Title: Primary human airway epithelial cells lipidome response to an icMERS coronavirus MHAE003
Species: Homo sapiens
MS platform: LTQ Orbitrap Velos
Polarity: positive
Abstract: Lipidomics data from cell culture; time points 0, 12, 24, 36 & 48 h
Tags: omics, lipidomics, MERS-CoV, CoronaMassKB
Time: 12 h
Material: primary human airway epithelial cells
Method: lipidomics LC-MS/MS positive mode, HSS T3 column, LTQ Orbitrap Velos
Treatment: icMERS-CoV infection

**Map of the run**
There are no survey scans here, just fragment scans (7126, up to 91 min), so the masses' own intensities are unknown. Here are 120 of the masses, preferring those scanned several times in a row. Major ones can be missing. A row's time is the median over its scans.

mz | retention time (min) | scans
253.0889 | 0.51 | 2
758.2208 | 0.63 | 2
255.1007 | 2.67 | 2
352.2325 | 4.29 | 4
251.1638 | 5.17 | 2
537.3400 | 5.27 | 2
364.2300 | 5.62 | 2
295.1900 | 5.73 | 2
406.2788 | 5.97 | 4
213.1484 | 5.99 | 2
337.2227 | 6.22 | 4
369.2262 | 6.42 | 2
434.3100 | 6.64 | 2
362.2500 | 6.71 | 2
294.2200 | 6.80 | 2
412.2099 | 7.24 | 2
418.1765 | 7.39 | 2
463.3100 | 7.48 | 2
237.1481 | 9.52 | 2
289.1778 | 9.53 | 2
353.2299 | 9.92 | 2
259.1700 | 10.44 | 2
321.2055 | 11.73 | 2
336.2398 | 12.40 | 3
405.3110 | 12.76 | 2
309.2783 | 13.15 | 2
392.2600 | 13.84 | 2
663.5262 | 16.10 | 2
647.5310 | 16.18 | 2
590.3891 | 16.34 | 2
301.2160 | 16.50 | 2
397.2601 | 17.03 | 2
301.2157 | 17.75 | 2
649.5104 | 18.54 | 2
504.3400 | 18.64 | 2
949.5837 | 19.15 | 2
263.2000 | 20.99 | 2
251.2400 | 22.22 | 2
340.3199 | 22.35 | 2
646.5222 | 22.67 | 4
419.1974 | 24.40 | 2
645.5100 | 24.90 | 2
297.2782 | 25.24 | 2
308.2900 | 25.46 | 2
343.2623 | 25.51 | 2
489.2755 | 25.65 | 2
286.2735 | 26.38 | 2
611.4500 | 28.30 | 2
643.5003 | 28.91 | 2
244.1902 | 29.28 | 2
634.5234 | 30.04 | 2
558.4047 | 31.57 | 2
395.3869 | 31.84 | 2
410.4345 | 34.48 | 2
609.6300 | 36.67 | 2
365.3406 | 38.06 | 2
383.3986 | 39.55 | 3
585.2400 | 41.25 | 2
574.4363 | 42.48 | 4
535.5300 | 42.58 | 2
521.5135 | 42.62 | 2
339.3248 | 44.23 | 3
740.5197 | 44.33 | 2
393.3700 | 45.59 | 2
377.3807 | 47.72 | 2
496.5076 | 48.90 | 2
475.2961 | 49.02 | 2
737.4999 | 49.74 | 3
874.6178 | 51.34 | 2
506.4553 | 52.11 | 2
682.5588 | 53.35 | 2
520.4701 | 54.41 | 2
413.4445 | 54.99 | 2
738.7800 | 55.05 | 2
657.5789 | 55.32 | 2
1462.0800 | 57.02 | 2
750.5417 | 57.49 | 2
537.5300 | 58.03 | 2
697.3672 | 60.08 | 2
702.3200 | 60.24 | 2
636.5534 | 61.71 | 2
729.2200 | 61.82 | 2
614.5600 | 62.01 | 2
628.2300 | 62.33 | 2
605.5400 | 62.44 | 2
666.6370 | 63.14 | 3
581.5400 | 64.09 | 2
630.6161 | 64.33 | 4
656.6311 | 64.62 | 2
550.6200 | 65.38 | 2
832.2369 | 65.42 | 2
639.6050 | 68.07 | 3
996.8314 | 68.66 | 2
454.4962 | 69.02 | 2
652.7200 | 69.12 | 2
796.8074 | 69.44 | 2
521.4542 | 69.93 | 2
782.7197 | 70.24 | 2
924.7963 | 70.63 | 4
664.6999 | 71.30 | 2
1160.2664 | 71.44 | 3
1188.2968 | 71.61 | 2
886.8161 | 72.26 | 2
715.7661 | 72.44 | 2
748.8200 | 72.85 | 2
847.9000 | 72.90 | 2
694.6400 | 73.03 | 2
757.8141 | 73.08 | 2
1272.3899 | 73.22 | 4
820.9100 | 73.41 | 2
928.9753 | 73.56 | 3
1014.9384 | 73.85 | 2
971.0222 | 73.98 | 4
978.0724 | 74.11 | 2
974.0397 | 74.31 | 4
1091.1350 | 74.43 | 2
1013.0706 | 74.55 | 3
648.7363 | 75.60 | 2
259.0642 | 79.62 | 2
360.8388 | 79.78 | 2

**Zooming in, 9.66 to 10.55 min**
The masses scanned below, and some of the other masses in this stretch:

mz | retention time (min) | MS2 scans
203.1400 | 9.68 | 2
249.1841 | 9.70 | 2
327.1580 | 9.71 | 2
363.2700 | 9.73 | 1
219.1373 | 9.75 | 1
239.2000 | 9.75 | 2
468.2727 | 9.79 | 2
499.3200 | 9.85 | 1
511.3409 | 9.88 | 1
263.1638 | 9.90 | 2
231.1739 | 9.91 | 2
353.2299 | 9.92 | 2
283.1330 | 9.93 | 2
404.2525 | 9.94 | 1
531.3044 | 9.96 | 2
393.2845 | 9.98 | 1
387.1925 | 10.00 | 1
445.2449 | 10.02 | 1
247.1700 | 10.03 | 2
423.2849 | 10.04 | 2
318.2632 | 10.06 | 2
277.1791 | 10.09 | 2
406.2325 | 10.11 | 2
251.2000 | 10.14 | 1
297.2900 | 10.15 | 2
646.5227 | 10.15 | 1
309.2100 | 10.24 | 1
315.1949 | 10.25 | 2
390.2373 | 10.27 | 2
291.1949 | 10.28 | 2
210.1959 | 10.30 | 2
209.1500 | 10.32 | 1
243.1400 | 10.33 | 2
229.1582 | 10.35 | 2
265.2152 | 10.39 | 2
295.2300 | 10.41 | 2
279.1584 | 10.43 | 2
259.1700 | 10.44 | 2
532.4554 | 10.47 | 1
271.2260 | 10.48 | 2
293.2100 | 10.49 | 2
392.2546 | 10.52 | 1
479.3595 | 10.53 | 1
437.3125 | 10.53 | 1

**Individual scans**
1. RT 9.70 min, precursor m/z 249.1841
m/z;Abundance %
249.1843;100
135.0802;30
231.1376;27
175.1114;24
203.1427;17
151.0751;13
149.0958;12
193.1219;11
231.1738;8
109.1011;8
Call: C16H25O2+; most likely C16H24O2 as [M+H]+. No structure assigned. (p = 0.89).
Fragment ions:
- 109.1011 C8H13+ loss of C8H12O2
- 135.0802 C9H11O+ loss of C7H14O
- 149.0958 C10H13O+ loss of C6H12O
- 151.0751 C9H11O2+ loss of C7H14
- 175.1114 C12H15O+ loss of C4H10O
- 193.1219 C12H17O2+ loss of C4H8
- 203.1427 C14H19O+ loss of C2H6O
- 231.1738 C16H23O+ loss of H2O
- 249.1843 C16H25O2+ (precursor)

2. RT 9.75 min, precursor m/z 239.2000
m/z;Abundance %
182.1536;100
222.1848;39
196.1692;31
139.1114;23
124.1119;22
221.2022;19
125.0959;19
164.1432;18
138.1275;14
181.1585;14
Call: C15H27O2+; most likely C15H26O2 as [M+H]+. No structure assigned.

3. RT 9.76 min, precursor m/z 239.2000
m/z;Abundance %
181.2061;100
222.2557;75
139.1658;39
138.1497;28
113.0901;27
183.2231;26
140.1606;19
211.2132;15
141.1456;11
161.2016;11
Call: Ion formula probably C15H27O2+. A better scan would help confirm this. Some main peaks are unassigned, so the spectrum may be mixed.

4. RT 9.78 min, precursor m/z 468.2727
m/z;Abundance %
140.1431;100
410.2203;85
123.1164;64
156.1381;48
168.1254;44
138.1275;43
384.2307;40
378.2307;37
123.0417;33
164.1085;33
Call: By mass alone: 140.1431 C9H18N+, 138.1275 C9H16N+, 123.1164 C9H15+.

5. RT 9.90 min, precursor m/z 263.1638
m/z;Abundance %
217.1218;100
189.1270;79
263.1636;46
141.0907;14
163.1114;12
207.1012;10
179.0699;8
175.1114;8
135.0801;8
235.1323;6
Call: Composition C16H23O3+; not identified further. (p = 1.00).
Fragment ions:
- 135.0801 C9H11O+ loss of C7H12O2
- 141.0907 C8H13O2+ loss of C8H10O
- 163.1114 C11H15O+ loss of C5H8O2
- 175.1114 C12H15O+ loss of C4H8O2
- 179.0699 C10H11O3+ loss of C6H12
- 189.1270 C13H17O+ loss of C3H6O2
- 207.1012 C12H15O3+ loss of C4H8
- 217.1218 C14H17O2+ loss of C2H6O
- 235.1323 C14H19O3+ loss of C2H4
- 263.1636 C16H23O3+ (precursor)

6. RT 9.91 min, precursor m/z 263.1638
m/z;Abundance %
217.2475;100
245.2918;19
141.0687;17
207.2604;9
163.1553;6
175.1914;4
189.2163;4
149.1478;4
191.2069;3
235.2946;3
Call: Composition C16H23O3+; not identified further. A better scan would help confirm this. Some main peaks are unassigned, so the spectrum may be mixed.

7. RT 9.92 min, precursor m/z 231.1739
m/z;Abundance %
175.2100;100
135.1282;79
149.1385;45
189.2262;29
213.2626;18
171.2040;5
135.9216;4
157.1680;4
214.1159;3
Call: Composition C16H23O+; not identified further. A better scan would help confirm this. Some main peaks are unassigned, so the spectrum may be mixed.

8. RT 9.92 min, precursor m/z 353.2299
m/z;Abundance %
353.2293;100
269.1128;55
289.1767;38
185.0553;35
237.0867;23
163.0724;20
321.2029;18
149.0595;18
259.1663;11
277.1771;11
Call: Ion formula probably C20H33O5+. The call may need more than this one scan. Some main peaks are unassigned, so the spectrum may be mixed.

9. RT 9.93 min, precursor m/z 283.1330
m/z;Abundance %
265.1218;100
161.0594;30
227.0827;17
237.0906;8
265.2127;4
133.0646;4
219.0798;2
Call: C18H19O3+; most likely C18H18O3 as [M+H]+. No structure assigned. (p = 0.77).
Fragment ions:
- 161.0594 C10H9O2+ loss of C8H10O
- 237.0906 C16H13O2+ loss of C2H6O
- 265.1218 C18H17O2+ loss of H2O

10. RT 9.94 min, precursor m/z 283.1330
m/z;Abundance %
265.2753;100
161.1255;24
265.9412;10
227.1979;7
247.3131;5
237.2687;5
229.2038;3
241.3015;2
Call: Composition C18H19O3+; not identified further. A better scan would help confirm this. Some main peaks are unassigned, so the spectrum may be mixed.

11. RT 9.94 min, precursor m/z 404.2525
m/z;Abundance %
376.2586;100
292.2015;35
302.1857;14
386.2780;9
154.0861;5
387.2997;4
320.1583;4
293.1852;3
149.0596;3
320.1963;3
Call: Ion formula probably C22H34N3O4+. (p = 0.83).
Fragment ions:
- 154.0861 C8H12NO2+
- 292.2015 C16H26N3O2+ loss of C6H8O2
- 302.1857 C17H24N3O2+ loss of C5H10O2
- 320.1583 C16H22N3O4+ loss of C6H12
- 376.2586 C21H34N3O3+ loss of CO

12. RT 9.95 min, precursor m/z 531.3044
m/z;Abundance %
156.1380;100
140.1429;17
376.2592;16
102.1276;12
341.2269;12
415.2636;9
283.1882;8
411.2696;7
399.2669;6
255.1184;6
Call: Ion formula probably C29H43N2O7+. (p = 0.57).
Fragment ions:
- 102.1276 C6H16N+
- 140.1429 C9H18N+
- 156.1380 C9H18NO+
- 255.1184 C8H19N2O7+
- 283.1882 C16H27O4+
- 376.2592 C23H36O4+•
Ranked candidates for C29H42N2O7 [M+H]+:
- C#CCOc1cc(C(=O)OC2CC(C)(C)N(O)C(C)(C)C2)cc(C(=O)OC2CC(C)(C)N(O)C(C)(C)C2)c1: 0.15
- C#CCOc1cc(C(=O)OC2CC(C)(C)[NH+]([O-])C(C)(C)C2)cc(C(=O)OC2CC(C)(C)[NH+]([O-])C(C)(C)C2)c1: 0.11
- other: 0.74

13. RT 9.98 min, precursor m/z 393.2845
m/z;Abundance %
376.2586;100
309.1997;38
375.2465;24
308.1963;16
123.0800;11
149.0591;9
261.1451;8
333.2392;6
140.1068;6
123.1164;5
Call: Ion formula probably C21H37N4O3+. A better scan would help confirm this. (p = 0.69).
Fragment ions:
- 123.0800 C8H11O+
- 123.1164 C9H15+
- 140.1068 C8H14NO+
- 149.0591 C9H9O2+
- 308.1963 C16H26N3O3+ loss of C5H11N
- 376.2586 C21H34N3O3+ loss of NH3

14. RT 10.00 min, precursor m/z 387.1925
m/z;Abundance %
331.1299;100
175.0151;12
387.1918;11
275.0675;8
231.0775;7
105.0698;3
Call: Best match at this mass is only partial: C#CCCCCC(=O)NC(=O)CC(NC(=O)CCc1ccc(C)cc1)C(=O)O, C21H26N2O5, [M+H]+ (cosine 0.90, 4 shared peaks). Formula candidates: C19H32O6P+, score 0.22. Precursor loses C4H8 to 331.1299.

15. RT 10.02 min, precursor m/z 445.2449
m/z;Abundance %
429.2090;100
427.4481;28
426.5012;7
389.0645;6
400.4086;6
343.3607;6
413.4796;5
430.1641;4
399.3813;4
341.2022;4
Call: Likely siloxane background ion. A better scan would help confirm this. (p = 0.92)

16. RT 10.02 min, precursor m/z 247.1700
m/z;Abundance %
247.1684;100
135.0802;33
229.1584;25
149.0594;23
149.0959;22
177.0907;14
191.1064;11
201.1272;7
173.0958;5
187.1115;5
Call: Composition C16H23O2+; not identified further. (p = 1.00).
Fragment ions:
- 135.0802 C9H11O+ loss of C7H12O
- 149.0594 C9H9O2+ loss of C7H14
- 149.0959 C10H13O+ loss of C6H10O
- 173.0958 C12H13O+ loss of C4H10O
- 177.0907 C11H13O2+ loss of C5H10
- 187.1115 C13H15O+ loss of C3H8O
- 191.1064 C12H15O2+ loss of C4H8
- 201.1272 C14H17O+ loss of C2H6O
- 229.1584 C16H21O+ loss of H2O
- 247.1684 C16H23O2+ (precursor)

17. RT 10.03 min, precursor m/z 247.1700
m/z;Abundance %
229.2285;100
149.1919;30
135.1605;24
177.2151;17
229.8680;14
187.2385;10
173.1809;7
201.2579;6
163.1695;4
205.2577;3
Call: Composition C16H23O2+; not identified further. A better scan would help confirm this. Some main peaks are unassigned, so the spectrum may be mixed.

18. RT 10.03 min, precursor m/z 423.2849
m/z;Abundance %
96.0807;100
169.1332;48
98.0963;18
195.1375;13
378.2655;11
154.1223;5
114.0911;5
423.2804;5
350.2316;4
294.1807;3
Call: Formula candidates: C23H39N2O5+, score 0.25. Precursor loses CH3NO to 378.2655. By mass alone: 98.0963 C6H12N+, 96.0807 C6H10N+.

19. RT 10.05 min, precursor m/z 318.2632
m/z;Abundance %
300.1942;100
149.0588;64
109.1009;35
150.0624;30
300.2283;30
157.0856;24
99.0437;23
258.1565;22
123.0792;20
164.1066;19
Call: By mass alone: 109.1009 C8H13+.

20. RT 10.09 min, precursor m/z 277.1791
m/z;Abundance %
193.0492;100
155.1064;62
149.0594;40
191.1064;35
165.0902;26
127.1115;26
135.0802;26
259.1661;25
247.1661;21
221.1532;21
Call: Not annotated.

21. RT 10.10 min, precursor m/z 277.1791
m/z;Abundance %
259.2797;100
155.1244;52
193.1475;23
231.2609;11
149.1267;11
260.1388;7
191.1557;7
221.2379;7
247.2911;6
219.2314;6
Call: Ion formula probably C17H25O3+. A better scan would help confirm this. Some main peaks are unassigned, so the spectrum may be mixed.

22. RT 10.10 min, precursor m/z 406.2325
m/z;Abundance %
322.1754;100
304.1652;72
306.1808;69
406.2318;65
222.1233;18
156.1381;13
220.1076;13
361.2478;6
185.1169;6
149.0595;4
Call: C21H32N3O5+; most likely C21H31N3O5 as [M+H]+. No structure assigned. (p = 0.91).
Fragment ions:
- 156.1381 C9H18NO+
- 185.1169 C10H17O3+
- 220.1076 C11H14N3O2+ loss of C10H18O3
- 222.1233 C11H16N3O2+ loss of C10H16O3
- 304.1652 C16H22N3O3+ loss of C5H10O2
- 306.1808 C16H24N3O3+ loss of C5H8O2
- 322.1754 C16H24N3O4+ loss of C5H8O
- 406.2318 C21H32N3O5+ (precursor)

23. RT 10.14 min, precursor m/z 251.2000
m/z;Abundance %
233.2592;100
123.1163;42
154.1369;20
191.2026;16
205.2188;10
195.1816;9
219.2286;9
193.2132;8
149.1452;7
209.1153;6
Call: Composition C16H27O2+; not identified further. A better scan would help confirm this. Some main peaks are unassigned, so the spectrum may be mixed.

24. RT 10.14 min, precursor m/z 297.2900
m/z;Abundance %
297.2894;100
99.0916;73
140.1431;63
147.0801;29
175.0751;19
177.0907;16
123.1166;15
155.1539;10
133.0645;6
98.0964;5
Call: C18H37N2O+; most likely C18H36N2O as [M+H]+. No structure assigned. (p = 0.85).
Fragment ions:
- 98.0964 C6H12N+ loss of C12H25NO
- 99.0916 C5H11N2+ loss of C13H26O
- 123.1166 C9H15+ loss of C9H22N2O
- 140.1431 C9H18N+ loss of C9H19NO
- 155.1539 C9H19N2+ loss of C9H18O
- 297.2894 C18H37N2O+ (precursor)
Ranked candidates for C18H36N2O [M+H]+:
- N-(2,2,6,6-tetramethylpiperidin-4-yl)nonanamide, CCCCCCCCC(=O)NC1CC(C)(C)NC(C)(C)C1: 0.16
- CC1(C)CC(OC2CC(C)(C)NC(C)(C)C2)CC(C)(C)N1: 0.14
- CC1(C)CCCC(C)(C)N1N1C(C)(C)CC(O)CC1(C)C: 0.10
- other: 0.60

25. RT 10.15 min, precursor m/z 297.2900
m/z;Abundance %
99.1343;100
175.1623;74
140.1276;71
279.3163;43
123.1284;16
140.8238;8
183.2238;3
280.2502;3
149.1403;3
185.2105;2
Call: Composition C18H37N2O+; not identified further. A better scan would help confirm this. Some main peaks are unassigned, so the spectrum may be mixed.

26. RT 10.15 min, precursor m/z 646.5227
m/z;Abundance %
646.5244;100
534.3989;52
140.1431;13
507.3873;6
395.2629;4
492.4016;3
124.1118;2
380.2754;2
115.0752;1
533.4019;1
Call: Formula candidates: C36H72NO8+, score 0.62. Assuming C36H72NO8+: assigned ions: 534.3989 C28H56NO8+, 507.3873 C27H55O8+, 395.2629 C19H39O8+, 140.1431 C9H18N+.

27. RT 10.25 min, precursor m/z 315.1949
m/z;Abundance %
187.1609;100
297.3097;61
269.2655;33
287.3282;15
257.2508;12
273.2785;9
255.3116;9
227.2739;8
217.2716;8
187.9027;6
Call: Composition C20H27O3+; not identified further. A better scan would help confirm this. Some main peaks are unassigned, so the spectrum may be mixed.

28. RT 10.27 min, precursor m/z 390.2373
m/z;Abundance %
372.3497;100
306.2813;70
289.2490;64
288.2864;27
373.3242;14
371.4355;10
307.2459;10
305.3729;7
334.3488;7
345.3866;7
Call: Composition C21H32N3O4+; not identified further. A better scan would help confirm this. Some main peaks are unassigned, so the spectrum may be mixed.

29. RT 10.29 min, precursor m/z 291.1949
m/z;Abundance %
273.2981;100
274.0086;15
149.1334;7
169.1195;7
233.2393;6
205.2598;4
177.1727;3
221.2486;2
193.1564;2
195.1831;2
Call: Composition C18H27O3+; not identified further. A better scan would help confirm this. Some main peaks are unassigned, so the spectrum may be mixed.

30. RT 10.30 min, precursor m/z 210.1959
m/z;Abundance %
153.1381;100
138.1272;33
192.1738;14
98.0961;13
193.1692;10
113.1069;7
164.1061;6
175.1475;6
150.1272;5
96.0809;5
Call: C12H24N3+; most likely C12H23N3 as [M+H]+. No structure assigned. A better scan would help confirm this. (p = 0.76).
Fragment ions:
- 96.0809 C6H10N+ loss of C6H14N2
- 98.0961 C6H12N+ loss of C6H12N2
- 113.1069 C6H13N2+ loss of C6H11N
- 138.1272 C9H16N+ loss of C3H8N2
- 150.1272 C10H16N+ loss of C2H8N2
- 153.1381 C9H17N2+ loss of C3H7N
- 193.1692 C12H21N2+ loss of NH3

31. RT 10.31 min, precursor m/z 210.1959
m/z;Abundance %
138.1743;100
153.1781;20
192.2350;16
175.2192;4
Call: Ion formula probably C12H24N3+. A better scan would help confirm this. Some main peaks are unassigned, so the spectrum may be mixed.

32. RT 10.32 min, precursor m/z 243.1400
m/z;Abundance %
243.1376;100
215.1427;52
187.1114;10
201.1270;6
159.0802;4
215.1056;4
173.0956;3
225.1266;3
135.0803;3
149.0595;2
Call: C16H19O2+; most likely C16H18O2 as [M+H]+. No structure assigned. (p = 0.78).
Fragment ions:
- 135.0803 C9H11O+ loss of C7H8O
- 149.0595 C9H9O2+ loss of C7H10
- 159.0802 C11H11O+ loss of C5H8O
- 173.0956 C12H13O+ loss of C4H6O
- 187.1114 C13H15O+ loss of C3H4O
- 201.1270 C14H17O+ loss of C2H2O
- 215.1056 C14H15O2+ loss of C2H4
- 215.1427 C15H19O+ loss of CO
- 225.1266 C16H17O+ loss of H2O
- 243.1376 C16H19O2+ (precursor)

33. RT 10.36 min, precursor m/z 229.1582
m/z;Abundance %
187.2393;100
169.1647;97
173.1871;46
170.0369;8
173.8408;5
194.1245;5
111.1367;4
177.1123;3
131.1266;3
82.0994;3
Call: Composition C16H21O+; not identified further. A better scan would help confirm this. Some main peaks are unassigned, so the spectrum may be mixed.

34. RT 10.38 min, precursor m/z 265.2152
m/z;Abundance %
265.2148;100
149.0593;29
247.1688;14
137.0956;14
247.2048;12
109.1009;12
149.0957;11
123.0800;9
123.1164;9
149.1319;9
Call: Ion formula probably C17H29O2+. (p = 0.76).
Fragment ions:
- 109.1009 C8H13+ loss of C9H16O2
- 123.0800 C8H11O+ loss of C9H18O
- 123.1164 C9H15+ loss of C8H14O2
- 137.0956 C9H13O+ loss of C8H16O
- 149.0957 C10H13O+ loss of C7H16O
- 149.1319 C11H17+ loss of C6H12O2
- 247.2048 C17H27O+ loss of H2O
- 265.2148 C17H29O2+ (precursor)

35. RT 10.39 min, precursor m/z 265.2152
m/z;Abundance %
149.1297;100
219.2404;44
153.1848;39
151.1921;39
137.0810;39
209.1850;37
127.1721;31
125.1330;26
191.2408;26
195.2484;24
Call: Ion formula probably C17H29O2+. Some main peaks are unassigned, so the spectrum may be mixed.

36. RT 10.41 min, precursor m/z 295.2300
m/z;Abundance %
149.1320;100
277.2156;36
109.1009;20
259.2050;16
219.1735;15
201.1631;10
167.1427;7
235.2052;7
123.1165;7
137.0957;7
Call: Unknown.

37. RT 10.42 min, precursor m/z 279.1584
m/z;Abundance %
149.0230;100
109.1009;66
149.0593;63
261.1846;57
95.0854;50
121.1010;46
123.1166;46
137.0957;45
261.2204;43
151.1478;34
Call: C16H23O4+; most likely C16H22O4 as [M+H]+. No structure assigned. (p = 1.00).
Fragment ions:
- 95.0854 C7H11+ loss of C9H12O4
- 109.1009 C8H13+ loss of C8H10O4
- 121.1010 C9H13+ loss of C7H10O4
- 123.1166 C9H15+ loss of C7H8O4
- 137.0957 C9H13O+ loss of C7H10O3
- 149.0230 C8H5O3+ loss of C8H18O
- 149.0593 C9H9O2+ loss of C7H14O2
- 151.1478 C11H19+ loss of C5H4O4
Ranked candidates for C16H22O4 [M+H]+:
- Dibutyl phthalate, CCCCOC(=O)c1ccccc1C(=O)OCCCC: 0.17
- Octyl hydrogen phthalate, CCCCCCCCOC(=O)c1ccccc1C(=O)O: 0.09
- Diisobutyl phthalate, CC(C)COC(=O)c1ccccc1C(=O)OCC(C)C: 0.06
- MEHP, CCCCC(CC)COC(=O)c1ccccc1C(=O)O: 0.05
- other: 0.63

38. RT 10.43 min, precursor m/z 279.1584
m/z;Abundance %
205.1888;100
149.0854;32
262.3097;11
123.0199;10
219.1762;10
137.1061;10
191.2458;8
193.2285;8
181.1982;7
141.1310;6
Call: Ion formula probably C16H23O4+. A better scan would help confirm this. Some main peaks are unassigned, so the spectrum may be mixed.

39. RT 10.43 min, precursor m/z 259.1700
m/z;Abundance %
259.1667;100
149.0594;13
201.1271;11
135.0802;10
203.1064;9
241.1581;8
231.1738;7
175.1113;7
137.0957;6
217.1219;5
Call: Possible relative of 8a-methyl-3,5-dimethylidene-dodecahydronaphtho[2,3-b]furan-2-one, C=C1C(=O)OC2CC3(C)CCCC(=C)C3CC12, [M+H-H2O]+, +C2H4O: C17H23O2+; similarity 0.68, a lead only. Formula candidates: C17H23O2+, score 0.83. Assuming C17H23O2+: assigned ions: 241.1581 C17H21O+, 231.1738 C16H23O+, 217.1219 C14H17O2+, 203.1064 C13H15O2+, 201.1271 C14H17O+, 175.1113 C12H15O+, 149.0594 C9H9O2+, 137.0957 C9H13O+, 135.0802 C9H11O+.

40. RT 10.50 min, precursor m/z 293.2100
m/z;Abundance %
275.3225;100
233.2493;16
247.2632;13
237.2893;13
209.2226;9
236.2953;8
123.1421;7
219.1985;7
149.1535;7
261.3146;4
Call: Composition C18H29O3+; not identified further. A better scan would help confirm this. Some main peaks are unassigned, so the spectrum may be mixed.

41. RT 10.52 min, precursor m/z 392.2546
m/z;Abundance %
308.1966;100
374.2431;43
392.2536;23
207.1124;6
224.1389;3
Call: C21H34N3O4+; most likely C21H33N3O4 as [M+H]+. No structure assigned. (p = 0.99).
Fragment ions:
- 207.1124 C11H15N2O2+ loss of C10H19NO2
- 308.1966 C16H26N3O3+ loss of C5H8O
- 374.2431 C21H32N3O3+ loss of H2O
- 392.2536 C21H34N3O4+ (precursor)
Ranked candidates for C21H33N3O4 [M+H]+:
- CC(C)(C)C(=O)Nc1cc(NC(=O)C(C)(C)C)c(O)c(NC(=O)C(C)(C)C)c1 (in silico): 0.04
- CC(C)CC(=O)Nc1cc(NC(=O)CC(C)C)c(O)c(NC(=O)CC(C)C)c1 (in silico): 0.04
- CCCCC(=O)Nc1cc(NC(=O)CCCC)c(O)c(NC(=O)CCCC)c1 (in silico): 0.03
- other: 0.89

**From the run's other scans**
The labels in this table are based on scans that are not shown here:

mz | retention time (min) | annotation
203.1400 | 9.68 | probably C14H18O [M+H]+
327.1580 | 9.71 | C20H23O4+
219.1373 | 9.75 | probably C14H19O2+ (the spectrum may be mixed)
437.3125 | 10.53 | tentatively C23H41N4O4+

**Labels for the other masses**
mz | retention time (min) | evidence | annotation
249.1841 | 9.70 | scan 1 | probably C16H24O2 [M+H]+
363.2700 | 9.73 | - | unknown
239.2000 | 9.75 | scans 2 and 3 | probably C15H26O2 [M+H]+
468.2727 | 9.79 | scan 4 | unknown
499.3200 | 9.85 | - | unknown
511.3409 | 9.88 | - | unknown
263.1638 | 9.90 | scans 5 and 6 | C16H23O3+
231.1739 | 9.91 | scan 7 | probably C16H23O+ (the spectrum may be mixed)
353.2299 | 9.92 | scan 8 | tentatively C20H33O5+ (the spectrum may be mixed)
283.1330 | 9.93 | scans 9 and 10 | probably C18H18O3 [M+H]+
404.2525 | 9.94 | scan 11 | tentatively C22H34N3O4+
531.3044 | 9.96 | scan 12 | tentatively C29H43N2O7+
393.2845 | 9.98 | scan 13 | tentatively C21H37N4O3+
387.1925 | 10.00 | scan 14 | unknown
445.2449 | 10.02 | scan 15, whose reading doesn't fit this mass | unknown
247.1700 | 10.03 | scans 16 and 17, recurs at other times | C16H23O2+ (perhaps background, or a peak's tail)
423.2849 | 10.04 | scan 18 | unknown
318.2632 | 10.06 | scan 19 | unknown
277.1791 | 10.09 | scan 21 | tentatively C17H25O3+ (the spectrum may be mixed)
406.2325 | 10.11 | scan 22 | probably C21H31N3O5 [M+H]+
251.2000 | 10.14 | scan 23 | probably C16H27O2+ (the spectrum may be mixed)
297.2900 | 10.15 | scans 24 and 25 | probably C18H36N2O [M+H]+
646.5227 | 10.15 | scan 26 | unknown
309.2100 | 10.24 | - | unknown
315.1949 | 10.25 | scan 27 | probably C20H27O3+ (the spectrum may be mixed)
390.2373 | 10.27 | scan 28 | probably C21H32N3O4+ (the spectrum may be mixed)
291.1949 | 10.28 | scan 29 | probably C18H27O3+ (the spectrum may be mixed)
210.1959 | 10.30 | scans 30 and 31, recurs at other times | probably C12H23N3 [M+H]+ (perhaps background, or a peak's tail)
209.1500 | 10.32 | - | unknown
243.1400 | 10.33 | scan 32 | probably C16H18O2 [M+H]+
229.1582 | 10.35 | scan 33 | probably C16H21O+ (the spectrum may be mixed)
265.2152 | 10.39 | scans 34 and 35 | tentatively C17H29O2+
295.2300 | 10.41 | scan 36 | unknown
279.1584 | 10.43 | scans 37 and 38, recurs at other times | probably C16H22O4 [M+H]+ (perhaps background, or a peak's tail)
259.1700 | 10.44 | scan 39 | unknown
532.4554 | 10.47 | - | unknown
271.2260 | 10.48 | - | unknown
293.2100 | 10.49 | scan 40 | probably C18H29O3+ (the spectrum may be mixed)
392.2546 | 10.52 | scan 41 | probably C21H33N3O4 [M+H]+
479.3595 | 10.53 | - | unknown